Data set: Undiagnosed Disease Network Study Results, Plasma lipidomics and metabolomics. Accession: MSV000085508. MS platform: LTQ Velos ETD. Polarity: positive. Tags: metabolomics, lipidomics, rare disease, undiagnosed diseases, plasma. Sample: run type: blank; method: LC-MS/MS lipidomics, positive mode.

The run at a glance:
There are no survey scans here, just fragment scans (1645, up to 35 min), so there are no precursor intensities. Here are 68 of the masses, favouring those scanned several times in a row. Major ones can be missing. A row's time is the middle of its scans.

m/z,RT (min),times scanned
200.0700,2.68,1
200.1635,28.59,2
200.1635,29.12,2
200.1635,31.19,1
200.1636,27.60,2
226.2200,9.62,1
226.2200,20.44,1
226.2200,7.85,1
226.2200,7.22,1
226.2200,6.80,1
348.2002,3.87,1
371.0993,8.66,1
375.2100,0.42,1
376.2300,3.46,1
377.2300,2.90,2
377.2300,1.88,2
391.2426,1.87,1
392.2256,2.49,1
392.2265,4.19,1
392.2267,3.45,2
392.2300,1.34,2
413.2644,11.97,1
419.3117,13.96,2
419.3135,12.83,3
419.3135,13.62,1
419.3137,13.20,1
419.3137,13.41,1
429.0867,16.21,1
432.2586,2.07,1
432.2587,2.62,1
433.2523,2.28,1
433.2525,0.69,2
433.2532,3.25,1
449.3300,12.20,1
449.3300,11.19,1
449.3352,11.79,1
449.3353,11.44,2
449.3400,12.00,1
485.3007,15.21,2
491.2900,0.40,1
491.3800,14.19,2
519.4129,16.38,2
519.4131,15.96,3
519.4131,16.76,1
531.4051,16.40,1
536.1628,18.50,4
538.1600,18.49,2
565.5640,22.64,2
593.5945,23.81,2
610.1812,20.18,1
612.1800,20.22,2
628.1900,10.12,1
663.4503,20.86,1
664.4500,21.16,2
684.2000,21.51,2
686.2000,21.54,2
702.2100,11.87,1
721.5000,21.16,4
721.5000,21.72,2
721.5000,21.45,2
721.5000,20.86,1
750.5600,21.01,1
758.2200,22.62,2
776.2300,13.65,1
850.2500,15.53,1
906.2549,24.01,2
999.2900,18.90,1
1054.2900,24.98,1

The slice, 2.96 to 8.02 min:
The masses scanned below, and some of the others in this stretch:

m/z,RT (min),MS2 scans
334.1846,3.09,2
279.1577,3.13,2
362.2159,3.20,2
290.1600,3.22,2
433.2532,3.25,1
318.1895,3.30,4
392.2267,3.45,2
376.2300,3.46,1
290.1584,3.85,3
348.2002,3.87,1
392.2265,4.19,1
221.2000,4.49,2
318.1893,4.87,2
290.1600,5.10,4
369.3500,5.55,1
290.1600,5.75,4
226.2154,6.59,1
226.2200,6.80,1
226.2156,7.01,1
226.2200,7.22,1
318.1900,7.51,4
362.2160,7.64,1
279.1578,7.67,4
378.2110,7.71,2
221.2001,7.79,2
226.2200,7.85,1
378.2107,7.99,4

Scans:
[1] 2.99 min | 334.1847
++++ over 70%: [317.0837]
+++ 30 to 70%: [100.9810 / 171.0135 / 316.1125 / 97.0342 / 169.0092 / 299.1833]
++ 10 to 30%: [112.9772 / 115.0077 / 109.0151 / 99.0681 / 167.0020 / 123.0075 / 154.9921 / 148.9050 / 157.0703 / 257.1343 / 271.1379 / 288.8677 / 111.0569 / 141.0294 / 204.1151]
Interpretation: The ion is C15H28NO7+. A better scan would help confirm this. Some main peaks are unassigned, so the spectrum may be mixed.

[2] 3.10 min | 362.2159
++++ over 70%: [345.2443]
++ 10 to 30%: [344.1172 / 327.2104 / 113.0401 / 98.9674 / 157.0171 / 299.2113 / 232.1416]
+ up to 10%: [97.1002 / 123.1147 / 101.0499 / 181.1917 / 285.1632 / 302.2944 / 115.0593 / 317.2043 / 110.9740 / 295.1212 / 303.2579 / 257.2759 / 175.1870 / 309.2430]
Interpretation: The ion is C17H32NO7+. A better scan would help confirm this. Some main peaks are unassigned, so the spectrum may be mixed.

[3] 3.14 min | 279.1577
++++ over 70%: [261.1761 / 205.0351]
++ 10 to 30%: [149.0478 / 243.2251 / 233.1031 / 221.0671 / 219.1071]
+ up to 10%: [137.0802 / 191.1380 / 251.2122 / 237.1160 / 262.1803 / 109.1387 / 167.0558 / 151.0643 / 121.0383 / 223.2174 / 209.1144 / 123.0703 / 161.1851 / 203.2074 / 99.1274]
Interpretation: The ion is C16H23O4+. A better scan would help confirm this. Some main peaks are unassigned, so the spectrum may be mixed.

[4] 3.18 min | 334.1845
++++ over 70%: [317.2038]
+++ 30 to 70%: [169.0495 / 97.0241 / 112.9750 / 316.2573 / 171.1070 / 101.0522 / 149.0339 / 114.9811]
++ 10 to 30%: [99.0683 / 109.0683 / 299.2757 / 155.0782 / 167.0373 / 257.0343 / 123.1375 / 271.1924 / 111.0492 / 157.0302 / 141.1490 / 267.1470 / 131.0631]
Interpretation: Best ion formula, uncertain: C15H28NO7+. A better scan would help confirm this. Some main peaks are unassigned, so the spectrum may be mixed.

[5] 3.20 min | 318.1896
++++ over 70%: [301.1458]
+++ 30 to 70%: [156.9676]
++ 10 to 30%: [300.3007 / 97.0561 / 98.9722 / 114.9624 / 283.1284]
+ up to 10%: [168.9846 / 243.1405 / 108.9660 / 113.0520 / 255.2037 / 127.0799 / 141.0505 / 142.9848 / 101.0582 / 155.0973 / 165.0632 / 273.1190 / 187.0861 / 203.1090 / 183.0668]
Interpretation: The ion is C15H28NO6+. A better scan would help confirm this. Some main peaks are unassigned, so the spectrum may be mixed.

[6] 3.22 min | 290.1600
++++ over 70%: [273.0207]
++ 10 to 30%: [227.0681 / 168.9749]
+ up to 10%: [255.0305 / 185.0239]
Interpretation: The ion is C13H24NO6+. A better scan would help confirm this. Some main peaks are unassigned, so the spectrum may be mixed.

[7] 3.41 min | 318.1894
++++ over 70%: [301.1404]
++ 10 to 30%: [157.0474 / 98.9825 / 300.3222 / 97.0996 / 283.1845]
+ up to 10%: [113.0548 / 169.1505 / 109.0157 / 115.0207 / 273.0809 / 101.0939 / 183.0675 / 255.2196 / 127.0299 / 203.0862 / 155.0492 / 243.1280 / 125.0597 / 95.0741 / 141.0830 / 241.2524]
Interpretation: The ion is C15H28NO6+. A better scan would help confirm this. Some main peaks are unassigned, so the spectrum may be mixed.

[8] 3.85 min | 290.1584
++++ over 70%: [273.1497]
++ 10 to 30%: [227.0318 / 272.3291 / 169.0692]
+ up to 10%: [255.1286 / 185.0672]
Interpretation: The ion is C13H24NO6+. A better scan would help confirm this. Some main peaks are unassigned, so the spectrum may be mixed.

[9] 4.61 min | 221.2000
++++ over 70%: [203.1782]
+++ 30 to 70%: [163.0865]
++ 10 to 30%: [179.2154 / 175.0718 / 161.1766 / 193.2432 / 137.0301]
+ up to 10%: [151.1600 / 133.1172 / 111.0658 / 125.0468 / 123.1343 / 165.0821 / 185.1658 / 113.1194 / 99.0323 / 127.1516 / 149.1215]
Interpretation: No confident formula. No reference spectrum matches.

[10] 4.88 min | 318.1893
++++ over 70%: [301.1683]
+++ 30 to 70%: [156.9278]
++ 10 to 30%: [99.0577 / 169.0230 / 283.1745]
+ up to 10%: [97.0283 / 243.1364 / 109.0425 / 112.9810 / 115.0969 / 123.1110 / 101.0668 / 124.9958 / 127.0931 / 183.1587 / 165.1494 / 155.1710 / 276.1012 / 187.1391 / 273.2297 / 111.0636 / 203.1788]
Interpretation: The ion is C15H28NO6+. A better scan would help confirm this. Some main peaks are unassigned, so the spectrum may be mixed.

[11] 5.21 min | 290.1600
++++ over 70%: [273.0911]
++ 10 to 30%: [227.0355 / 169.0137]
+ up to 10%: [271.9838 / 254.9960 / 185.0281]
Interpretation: The ion is C13H24NO6+. A better scan would help confirm this. Some main peaks are unassigned, so the spectrum may be mixed.

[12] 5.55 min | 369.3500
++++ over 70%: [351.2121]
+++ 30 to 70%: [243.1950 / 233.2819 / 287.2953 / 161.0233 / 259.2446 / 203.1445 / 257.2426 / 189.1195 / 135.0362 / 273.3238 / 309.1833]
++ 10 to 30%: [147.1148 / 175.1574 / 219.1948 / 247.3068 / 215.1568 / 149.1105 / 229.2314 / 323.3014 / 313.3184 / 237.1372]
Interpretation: The ion is C27H45+. A better scan would help confirm this. Some main peaks are unassigned, so the spectrum may be mixed.

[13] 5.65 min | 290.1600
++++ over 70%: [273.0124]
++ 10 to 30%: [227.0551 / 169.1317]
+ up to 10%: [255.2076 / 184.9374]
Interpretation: The ion is C13H24NO6+. A better scan would help confirm this. Some main peaks are unassigned, so the spectrum may be mixed.

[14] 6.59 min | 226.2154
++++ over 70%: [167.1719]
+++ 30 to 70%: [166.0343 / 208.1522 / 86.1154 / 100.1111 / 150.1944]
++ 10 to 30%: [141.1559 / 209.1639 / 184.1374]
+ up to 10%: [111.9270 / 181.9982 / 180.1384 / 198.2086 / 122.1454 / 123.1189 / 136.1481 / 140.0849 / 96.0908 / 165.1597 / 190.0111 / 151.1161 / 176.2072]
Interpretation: Best ion formula, uncertain: C14H28NO+. A better scan would help confirm this. Some main peaks are unassigned, so the spectrum may be mixed.

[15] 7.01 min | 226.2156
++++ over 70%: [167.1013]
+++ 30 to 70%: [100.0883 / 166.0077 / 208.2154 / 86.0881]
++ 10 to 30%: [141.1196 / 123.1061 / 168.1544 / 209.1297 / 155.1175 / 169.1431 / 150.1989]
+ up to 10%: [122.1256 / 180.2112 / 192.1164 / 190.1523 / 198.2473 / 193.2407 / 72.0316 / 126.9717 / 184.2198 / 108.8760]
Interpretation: Best ion formula, uncertain: C14H28NO+. A better scan would help confirm this. Some main peaks are unassigned, so the spectrum may be mixed.

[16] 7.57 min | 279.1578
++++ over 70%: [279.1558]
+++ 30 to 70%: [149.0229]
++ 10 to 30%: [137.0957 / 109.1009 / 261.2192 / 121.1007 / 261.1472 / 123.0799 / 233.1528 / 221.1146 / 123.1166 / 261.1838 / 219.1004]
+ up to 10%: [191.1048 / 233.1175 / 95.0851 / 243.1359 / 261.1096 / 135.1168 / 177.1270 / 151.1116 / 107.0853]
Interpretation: Likely formula C16H22O4 ([M+H]+, ion C16H23O4+).
Assigned peaks:
- m/z 95.0851 C7H11+
- m/z 107.0853 C8H11+
- m/z 109.1009 C8H13+
- m/z 121.1007 C9H13+
- m/z 123.0799 C8H11O+
- m/z 123.1166 C9H15+
- m/z 135.1168 C10H15+
- m/z 137.0957 C9H13O+
- m/z 149.0229 C8H5O3+
- m/z 151.1116 C10H15O+
- m/z 177.1270 C12H17O+
- m/z 219.1004 C13H15O3+ (loss of C3H8O)
- m/z 233.1175 C14H17O3+ (loss of C2H6O)
- m/z 233.1528 C15H21O2+ (loss of CH2O2)
- m/z 261.1472 C16H21O3+ (loss of H2O)
- m/z 279.1558 C16H23O4+ precursor
Ranked candidates for C16H22O4 [M+H]+:
- Dibutyl phthalate, CCCCOC(=O)c1ccccc1C(=O)OCCCC, p=0.16
- bis(prop-1-ynyl) decanedioate, CC#COC(=O)CCCCCCCCC(=O)OC#CC, p=0.05
- none of these, p=0.79

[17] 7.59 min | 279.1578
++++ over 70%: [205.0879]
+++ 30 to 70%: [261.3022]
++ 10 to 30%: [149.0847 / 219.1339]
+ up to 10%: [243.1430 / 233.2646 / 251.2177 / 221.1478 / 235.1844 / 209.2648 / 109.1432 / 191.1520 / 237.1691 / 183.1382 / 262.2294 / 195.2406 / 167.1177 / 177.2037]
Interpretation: The ion is C16H23O4+. A better scan would help confirm this. Some main peaks are unassigned, so the spectrum may be mixed.

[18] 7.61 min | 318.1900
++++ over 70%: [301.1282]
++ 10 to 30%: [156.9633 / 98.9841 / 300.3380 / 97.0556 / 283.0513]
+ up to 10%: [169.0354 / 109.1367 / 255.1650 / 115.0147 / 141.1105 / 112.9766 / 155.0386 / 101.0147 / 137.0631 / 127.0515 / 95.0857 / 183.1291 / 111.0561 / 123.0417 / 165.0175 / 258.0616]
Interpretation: The ion is C15H28NO6+. A better scan would help confirm this. Some main peaks are unassigned, so the spectrum may be mixed.

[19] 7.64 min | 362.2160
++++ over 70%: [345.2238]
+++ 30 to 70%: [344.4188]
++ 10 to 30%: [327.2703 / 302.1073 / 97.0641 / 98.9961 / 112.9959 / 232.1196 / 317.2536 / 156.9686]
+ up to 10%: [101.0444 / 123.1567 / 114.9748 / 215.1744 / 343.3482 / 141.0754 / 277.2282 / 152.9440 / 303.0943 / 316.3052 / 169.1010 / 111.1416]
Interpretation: The ion is C17H32NO7+. A better scan would help confirm this. Some main peaks are unassigned, so the spectrum may be mixed.

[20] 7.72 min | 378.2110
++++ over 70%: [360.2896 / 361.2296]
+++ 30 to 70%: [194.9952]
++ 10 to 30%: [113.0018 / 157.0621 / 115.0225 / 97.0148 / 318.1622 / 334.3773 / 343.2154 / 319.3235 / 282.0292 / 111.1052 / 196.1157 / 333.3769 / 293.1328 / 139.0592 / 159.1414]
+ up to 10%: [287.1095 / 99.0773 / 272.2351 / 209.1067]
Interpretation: No confident formula. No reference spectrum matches.

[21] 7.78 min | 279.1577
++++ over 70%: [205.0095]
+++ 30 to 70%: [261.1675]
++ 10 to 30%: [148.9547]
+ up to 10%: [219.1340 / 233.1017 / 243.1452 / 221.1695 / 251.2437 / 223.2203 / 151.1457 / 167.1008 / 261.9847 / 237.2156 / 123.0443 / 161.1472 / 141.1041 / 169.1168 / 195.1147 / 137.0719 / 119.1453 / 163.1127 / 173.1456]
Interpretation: The ion is C16H23O4+. A better scan would help confirm this. Some main peaks are unassigned, so the spectrum may be mixed.

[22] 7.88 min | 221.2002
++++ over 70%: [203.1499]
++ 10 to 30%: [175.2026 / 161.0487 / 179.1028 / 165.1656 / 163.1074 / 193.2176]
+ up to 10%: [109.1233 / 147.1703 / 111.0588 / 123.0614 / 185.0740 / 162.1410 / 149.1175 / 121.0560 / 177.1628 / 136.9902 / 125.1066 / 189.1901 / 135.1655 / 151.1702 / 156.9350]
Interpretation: Fragments with one fitting formula: 149.1175 C7H17O3+. No confident formula. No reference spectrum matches.

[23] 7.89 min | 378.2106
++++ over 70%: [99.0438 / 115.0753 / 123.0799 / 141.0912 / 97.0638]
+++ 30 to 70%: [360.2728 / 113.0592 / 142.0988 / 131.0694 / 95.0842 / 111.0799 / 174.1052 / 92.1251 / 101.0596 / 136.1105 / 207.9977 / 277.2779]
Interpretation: Best ion formula, uncertain: C17H32NO8+. The call may need more than this one scan.
Assigned peaks:
- m/z 97.0638 C6H9O+
- m/z 99.0438 C5H7O2+
- m/z 101.0596 C5H9O2+
- m/z 111.0799 C7H11O+
- m/z 113.0592 C6H9O2+
- m/z 115.0753 C6H11O2+
- m/z 123.0799 C8H11O+
- m/z 131.0694 C6H11O3+
- m/z 141.0912 C8H13O2+

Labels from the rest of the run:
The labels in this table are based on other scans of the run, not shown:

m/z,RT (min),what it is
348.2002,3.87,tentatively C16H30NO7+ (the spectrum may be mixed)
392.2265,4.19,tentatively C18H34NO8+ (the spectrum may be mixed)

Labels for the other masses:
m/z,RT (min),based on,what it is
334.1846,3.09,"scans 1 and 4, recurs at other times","probably C15H28NO7+ (the spectrum may be mixed) (perhaps background, or a peak's tail)"
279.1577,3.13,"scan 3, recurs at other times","probably C16H23O4+ (the spectrum may be mixed) (perhaps background, or a peak's tail)"
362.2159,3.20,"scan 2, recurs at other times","probably C17H32NO7+ (the spectrum may be mixed) (perhaps background, or a peak's tail)"
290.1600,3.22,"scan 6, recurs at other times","probably C13H24NO6+ (the spectrum may be mixed) (perhaps background, or a peak's tail)"
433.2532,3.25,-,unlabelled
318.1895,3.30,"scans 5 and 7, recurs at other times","probably C15H28NO6+ (the spectrum may be mixed) (perhaps background, or a peak's tail)"
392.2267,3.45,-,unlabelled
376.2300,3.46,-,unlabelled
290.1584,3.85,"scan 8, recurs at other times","probably C13H24NO6+ (the spectrum may be mixed) (perhaps background, or a peak's tail)"
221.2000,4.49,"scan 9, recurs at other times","unlabelled (perhaps background, or a peak's tail)"
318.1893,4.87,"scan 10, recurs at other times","probably C15H28NO6+ (the spectrum may be mixed) (perhaps background, or a peak's tail)"
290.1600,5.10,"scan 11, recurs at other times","probably C13H24NO6+ (the spectrum may be mixed) (perhaps background, or a peak's tail)"
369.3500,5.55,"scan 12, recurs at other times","probably C27H45+ (the spectrum may be mixed) (perhaps background, or a peak's tail)"
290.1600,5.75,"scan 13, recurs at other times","probably C13H24NO6+ (the spectrum may be mixed) (perhaps background, or a peak's tail)"
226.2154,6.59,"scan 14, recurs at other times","tentatively C14H28NO+ (the spectrum may be mixed) (perhaps background, or a peak's tail)"
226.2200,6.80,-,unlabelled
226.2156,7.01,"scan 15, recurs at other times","tentatively C14H28NO+ (the spectrum may be mixed) (perhaps background, or a peak's tail)"
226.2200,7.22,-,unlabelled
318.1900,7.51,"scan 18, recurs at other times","probably C15H28NO6+ (the spectrum may be mixed) (perhaps background, or a peak's tail)"
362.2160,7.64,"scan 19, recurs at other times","probably C17H32NO7+ (the spectrum may be mixed) (perhaps background, or a peak's tail)"
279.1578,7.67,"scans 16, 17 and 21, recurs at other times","probably C16H22O4 [M+H]+ (perhaps background, or a peak's tail)"
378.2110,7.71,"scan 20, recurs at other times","unlabelled (perhaps background, or a peak's tail)"
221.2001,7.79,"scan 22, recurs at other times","unlabelled (perhaps background, or a peak's tail)"
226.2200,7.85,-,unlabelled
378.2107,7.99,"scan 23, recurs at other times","tentatively C17H32NO8+ (perhaps background, or a peak's tail)"